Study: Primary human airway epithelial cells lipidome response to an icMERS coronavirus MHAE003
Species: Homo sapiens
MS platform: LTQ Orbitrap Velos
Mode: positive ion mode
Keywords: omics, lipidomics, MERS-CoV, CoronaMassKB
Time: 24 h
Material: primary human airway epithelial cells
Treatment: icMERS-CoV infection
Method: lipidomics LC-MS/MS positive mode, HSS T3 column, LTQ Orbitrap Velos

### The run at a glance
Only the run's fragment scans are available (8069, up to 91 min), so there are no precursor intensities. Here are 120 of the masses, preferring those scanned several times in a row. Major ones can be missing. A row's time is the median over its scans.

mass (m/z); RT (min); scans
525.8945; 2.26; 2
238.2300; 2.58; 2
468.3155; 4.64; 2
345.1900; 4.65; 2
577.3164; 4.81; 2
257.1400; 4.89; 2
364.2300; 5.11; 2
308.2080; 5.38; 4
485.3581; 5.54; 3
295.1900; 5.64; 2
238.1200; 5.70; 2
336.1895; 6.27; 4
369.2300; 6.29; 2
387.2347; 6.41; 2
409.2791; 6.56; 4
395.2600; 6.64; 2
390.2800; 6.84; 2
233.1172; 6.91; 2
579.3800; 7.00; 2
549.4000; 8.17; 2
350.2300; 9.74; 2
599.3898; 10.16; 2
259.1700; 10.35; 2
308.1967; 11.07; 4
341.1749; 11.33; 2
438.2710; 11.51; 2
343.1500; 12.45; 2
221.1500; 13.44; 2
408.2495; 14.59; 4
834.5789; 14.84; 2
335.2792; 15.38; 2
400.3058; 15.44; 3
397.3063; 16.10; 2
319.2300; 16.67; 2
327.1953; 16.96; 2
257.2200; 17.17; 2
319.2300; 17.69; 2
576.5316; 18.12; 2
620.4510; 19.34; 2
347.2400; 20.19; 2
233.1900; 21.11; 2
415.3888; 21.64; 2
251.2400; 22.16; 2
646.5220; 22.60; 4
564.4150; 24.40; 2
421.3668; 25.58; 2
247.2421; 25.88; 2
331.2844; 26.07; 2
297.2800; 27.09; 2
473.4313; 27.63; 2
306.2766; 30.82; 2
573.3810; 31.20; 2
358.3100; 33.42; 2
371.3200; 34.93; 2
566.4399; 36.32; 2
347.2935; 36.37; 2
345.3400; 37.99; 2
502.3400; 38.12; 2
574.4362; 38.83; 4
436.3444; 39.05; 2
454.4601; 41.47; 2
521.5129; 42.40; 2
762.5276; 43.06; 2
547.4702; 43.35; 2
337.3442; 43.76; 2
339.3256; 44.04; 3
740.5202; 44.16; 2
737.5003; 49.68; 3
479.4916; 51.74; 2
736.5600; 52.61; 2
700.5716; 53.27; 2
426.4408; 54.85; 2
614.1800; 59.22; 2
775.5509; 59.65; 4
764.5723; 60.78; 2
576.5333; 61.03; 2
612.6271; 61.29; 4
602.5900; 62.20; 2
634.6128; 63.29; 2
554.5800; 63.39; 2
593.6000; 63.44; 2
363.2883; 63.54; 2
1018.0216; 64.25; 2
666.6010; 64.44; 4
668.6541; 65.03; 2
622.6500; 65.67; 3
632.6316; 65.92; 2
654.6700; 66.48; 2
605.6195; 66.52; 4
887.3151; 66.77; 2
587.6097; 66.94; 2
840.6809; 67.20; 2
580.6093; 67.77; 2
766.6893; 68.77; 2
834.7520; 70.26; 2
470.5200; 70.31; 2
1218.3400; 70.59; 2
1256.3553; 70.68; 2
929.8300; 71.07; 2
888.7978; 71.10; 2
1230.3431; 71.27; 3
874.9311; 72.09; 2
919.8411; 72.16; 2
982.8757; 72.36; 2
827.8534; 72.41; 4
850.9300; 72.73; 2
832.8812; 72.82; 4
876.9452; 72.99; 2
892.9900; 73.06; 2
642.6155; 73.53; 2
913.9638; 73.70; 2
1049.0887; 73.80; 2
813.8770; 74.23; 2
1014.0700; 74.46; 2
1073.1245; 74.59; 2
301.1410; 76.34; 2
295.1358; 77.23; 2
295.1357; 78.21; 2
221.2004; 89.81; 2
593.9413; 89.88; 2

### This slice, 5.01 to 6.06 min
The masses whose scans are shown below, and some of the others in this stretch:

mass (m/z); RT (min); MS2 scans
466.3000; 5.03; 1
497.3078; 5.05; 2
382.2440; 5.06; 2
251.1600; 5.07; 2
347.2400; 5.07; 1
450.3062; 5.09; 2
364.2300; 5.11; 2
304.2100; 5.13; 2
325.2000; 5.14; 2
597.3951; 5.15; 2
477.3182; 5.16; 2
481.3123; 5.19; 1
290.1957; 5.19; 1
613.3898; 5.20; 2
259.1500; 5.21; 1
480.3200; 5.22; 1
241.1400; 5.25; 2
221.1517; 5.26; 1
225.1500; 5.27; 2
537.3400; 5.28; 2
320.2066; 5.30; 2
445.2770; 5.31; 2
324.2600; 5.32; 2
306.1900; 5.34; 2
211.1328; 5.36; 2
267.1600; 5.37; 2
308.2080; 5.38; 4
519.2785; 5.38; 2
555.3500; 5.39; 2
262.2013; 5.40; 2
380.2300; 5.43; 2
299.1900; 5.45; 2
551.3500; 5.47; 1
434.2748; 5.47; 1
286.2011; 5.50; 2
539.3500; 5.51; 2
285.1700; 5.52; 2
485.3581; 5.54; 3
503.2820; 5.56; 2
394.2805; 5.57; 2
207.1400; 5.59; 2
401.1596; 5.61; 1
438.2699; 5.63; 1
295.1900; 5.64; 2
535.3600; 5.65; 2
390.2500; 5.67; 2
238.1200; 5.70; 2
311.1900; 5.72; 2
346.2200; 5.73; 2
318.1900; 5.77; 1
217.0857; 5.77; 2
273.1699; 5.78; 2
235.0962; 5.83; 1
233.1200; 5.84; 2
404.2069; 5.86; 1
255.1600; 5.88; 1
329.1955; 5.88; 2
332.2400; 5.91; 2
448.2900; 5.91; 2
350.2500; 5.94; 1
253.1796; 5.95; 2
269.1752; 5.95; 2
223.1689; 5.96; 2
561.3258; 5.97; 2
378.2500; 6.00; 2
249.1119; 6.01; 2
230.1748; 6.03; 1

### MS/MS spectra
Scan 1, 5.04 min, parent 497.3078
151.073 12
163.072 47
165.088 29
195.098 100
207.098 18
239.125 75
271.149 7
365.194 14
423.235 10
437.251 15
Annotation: Formula candidates: C25H46NaO8+, score 0.09. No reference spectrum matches.

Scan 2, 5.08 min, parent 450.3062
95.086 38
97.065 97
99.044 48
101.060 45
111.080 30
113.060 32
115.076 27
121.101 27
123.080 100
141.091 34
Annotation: Small ions: 121.101 C9H13+, 95.086 C7H11+. Formula candidates: C22H44NO8+, score 0.48. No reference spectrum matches.

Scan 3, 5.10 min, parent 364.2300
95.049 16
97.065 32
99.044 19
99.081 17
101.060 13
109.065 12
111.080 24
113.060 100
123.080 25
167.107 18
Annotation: Assigned ions: 123.080 C8H11O+, 113.060 C6H9O2+, 111.080 C7H11O+, 97.065 C6H9O+. Ion C17H34NO7+, likely [M+NH4]+ of C17H30O7; structure open. Estimated probability 0.75.

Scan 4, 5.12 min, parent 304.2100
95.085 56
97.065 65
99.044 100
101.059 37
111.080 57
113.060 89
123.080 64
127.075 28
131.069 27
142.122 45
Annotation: Small ions: 95.085 C7H11+. Formula candidates: C15H30NO5+, score 0.45. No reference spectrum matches.

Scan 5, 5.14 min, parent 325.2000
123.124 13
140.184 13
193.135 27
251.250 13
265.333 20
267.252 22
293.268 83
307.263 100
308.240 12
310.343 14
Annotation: Best ion formula, uncertain: C18H29O5+. This scan alone may not settle the call. Some main peaks are unassigned, so the spectrum may be mixed.

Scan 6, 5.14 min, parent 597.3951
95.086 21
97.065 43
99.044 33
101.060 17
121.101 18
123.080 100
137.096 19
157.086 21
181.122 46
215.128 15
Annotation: Small ions: 121.101 C9H13+, 95.086 C7H11+. Formula candidates: C33H57O9+, score 0.12; C40H53O4+, score 0.09. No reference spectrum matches.

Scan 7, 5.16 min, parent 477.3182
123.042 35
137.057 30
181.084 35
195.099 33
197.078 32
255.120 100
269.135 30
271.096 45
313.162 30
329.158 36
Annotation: Best ion formula, uncertain: C28H45O6+. This scan alone may not settle the call. Some main peaks are unassigned, so the spectrum may be mixed.

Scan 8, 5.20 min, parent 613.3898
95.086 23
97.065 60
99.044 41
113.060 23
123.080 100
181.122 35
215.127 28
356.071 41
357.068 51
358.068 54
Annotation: Small ions: 95.086 C7H11+. No confident formula. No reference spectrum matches.

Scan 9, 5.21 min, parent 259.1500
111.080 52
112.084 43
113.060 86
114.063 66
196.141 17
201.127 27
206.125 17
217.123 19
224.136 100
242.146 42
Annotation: No confident formula. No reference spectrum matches.

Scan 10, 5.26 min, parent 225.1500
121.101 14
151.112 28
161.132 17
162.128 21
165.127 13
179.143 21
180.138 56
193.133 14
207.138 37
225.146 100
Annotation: Small ions: 162.128 C11H16N+, 161.132 C12H17+, 121.101 C9H13+. No confident formula. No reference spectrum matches.

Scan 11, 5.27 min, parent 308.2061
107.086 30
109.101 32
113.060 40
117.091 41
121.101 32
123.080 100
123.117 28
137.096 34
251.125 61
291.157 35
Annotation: Best ion formula, uncertain: C14H30NO6+. This spectrum alone may not be enough to confirm it. Estimated probability 0.70.

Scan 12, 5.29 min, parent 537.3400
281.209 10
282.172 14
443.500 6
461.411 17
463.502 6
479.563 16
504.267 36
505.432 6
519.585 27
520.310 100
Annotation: Likely siloxane background ion. This scan alone may not settle the call. Estimated probability 0.93.

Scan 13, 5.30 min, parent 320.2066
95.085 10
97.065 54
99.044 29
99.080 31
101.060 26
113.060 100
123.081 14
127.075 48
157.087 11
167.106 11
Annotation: Ion C15H30NO6+, likely [M+NH4]+ of C15H26O6; structure open. Estimated probability 0.95.
Ranked candidates for C15H26O6 [M+NH4]+:
CC1(C)OCC(C2OC(C)(C)OC2C2COC(C)(C)O2)O1 12%
other 88%

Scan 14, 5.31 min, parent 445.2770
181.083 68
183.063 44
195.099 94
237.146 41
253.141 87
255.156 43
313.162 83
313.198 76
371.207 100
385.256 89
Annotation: Losses from the precursor: C2H4O2 to 385.256. No confident formula. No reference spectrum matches.

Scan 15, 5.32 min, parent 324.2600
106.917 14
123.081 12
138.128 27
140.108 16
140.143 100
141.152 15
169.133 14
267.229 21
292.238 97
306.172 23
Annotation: Small ions: 140.143 C9H18N+. No confident formula. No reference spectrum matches.

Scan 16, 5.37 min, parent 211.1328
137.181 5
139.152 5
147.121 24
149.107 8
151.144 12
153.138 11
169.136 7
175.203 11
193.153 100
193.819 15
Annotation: The ion is C12H19O3+. This scan alone may not settle the call. Some main peaks are unassigned, so the spectrum may be mixed.

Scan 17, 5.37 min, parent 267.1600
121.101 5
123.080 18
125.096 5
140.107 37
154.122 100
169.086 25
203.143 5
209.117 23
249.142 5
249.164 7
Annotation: Fragments: 209.117 C12H17O3+, 169.086 C9H13O3+. Ion C15H23O4+, likely [M+H]+ of C15H22O4; structure open.

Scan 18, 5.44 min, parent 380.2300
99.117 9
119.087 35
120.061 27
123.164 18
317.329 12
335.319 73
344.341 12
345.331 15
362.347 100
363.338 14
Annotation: Small ions: 119.087 C9H11+, 99.117 C7H15+. No confident formula. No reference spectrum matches.

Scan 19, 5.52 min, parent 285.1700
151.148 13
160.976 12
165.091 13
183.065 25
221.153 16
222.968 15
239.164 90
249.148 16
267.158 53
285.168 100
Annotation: Best ion formula, uncertain: C15H25O5+. This ion alone may not settle the call. Estimated probability 0.79.

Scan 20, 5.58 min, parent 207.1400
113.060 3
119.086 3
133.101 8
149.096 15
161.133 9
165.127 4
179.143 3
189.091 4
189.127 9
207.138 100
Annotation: The ion is C13H19O2+. Estimated probability 0.92.

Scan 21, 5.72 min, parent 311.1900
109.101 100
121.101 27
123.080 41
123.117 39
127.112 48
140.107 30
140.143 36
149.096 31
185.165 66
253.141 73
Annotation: Small ions: 140.143 C9H18N+, 123.117 C9H15+, 121.101 C9H13+, 109.101 C8H13+. No confident formula. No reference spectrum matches.

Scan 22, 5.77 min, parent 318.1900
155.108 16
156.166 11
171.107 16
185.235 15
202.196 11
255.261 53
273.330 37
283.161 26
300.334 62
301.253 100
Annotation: The ion is C15H28NO6+. This scan alone may not settle the call.

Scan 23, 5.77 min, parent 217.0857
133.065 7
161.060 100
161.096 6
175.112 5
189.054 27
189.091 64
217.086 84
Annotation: The ion is C13H13O3+. Estimated probability 1.00.

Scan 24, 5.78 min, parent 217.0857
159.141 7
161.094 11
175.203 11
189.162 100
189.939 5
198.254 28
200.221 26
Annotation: The ion is C13H13O3+. This scan alone may not settle the call. Some main peaks are unassigned, so the spectrum may be mixed.

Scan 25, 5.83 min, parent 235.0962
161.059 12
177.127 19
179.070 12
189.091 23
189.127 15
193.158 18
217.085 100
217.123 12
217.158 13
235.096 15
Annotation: Ion C13H15O4+, likely [M+H]+ of C13H14O4; structure open. Estimated probability 0.95.

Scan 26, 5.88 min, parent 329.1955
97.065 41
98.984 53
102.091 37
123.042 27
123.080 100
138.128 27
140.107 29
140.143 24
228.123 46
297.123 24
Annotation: Best ion formula, uncertain: C17H29O6+. This ion alone may not settle the call.

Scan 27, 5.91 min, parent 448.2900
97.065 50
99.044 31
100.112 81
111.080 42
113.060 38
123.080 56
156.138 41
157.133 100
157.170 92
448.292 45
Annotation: Best ion formula, uncertain: C22H42NO8+. This scan alone may not settle the call. Estimated probability 0.77.

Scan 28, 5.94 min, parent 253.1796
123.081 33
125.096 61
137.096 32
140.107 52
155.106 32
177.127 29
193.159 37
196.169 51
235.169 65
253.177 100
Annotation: Losses from the precursor: H2O to 235.169, C2H4O2 to 193.159. No confident formula. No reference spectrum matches.

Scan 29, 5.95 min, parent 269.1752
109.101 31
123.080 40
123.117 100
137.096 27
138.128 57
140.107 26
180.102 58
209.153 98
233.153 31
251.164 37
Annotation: Fragments: 209.153 C13H21O2+, 123.117 C9H15+. The ion is C15H25O4+. Estimated probability 0.99.

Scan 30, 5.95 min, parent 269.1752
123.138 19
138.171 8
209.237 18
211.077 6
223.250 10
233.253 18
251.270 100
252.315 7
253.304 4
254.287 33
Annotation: The ion is C15H25O4+. This scan alone may not settle the call. Some main peaks are unassigned, so the spectrum may be mixed.

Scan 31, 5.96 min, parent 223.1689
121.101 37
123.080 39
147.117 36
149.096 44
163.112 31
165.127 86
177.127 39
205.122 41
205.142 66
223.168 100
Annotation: Losses from the precursor: C2H6O to 177.127. Ion C14H23O2+, likely [M+H]+ of C14H22O2; structure open. Estimated probability 0.77.

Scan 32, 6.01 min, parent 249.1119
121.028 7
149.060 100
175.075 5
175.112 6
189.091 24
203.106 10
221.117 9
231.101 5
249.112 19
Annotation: The ion is C14H17O4+. Estimated probability 1.00.

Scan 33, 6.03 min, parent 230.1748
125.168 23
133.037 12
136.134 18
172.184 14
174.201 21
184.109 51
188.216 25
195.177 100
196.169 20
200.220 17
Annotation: Best ion formula, uncertain: C12H24NO3+. Some main peaks are unassigned, so the spectrum may be mixed.

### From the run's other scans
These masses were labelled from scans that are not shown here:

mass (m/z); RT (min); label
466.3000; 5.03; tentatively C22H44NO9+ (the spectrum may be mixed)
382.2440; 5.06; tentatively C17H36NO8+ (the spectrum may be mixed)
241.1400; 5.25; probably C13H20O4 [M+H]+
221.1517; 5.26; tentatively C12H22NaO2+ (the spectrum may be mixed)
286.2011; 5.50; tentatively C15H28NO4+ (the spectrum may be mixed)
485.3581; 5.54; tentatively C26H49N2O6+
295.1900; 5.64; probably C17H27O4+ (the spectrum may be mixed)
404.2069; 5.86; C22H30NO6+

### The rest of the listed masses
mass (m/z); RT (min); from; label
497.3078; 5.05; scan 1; unknown
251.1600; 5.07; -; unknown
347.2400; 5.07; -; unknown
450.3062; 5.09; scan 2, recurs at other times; unknown (perhaps background, or a peak's tail)
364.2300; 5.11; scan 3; probably C17H30O7 [M+NH4]+
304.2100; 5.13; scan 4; unknown
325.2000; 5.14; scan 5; tentatively C18H29O5+ (the spectrum may be mixed)
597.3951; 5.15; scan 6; unknown
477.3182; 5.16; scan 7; tentatively C28H45O6+ (the spectrum may be mixed)
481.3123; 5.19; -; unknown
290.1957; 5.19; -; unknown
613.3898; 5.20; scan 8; unknown
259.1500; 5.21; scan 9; unknown
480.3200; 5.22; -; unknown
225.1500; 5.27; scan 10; unknown
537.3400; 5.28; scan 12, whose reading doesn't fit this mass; unknown
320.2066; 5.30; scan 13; probably C15H26O6 [M+NH4]+
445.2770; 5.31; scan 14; unknown
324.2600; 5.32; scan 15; unknown
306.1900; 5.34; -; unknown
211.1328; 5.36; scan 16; probably C12H19O3+ (the spectrum may be mixed)
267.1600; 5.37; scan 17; probably C15H22O4 [M+H]+
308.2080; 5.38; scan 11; tentatively C14H30NO6+
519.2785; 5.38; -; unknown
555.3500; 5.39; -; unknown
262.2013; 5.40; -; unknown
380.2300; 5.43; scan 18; unknown
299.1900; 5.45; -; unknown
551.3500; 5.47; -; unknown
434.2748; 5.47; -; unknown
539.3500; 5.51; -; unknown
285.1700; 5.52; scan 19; tentatively C15H25O5+
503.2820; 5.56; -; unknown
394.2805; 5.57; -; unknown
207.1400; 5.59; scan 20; C13H19O2+
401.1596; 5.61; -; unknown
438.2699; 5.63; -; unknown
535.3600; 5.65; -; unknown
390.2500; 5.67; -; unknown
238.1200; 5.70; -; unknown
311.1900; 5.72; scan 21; unknown
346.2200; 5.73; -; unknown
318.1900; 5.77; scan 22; probably C15H28NO6+
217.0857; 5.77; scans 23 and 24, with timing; probably [M+H-H2O]+ of the molecule that gives 235.0962 (C13H14O4)
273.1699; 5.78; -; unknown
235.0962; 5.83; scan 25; probably C13H14O4 [M+H]+
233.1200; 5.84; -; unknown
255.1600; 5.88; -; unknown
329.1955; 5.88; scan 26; tentatively C17H29O6+
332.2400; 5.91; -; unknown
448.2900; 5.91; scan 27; tentatively C22H42NO8+
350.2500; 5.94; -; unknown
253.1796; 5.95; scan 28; unknown
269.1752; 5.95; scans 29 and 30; C15H25O4+
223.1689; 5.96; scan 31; probably C14H22O2 [M+H]+
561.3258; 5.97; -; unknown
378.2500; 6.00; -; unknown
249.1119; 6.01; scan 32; C14H17O4+
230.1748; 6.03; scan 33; tentatively C12H24NO3+ (the spectrum may be mixed)

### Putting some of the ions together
- At 5.83 min, 2 masses probably come from one molecule, C13H14O4: 235.0962 [M+H]+ and 217.0857 [M+H-H2O]+.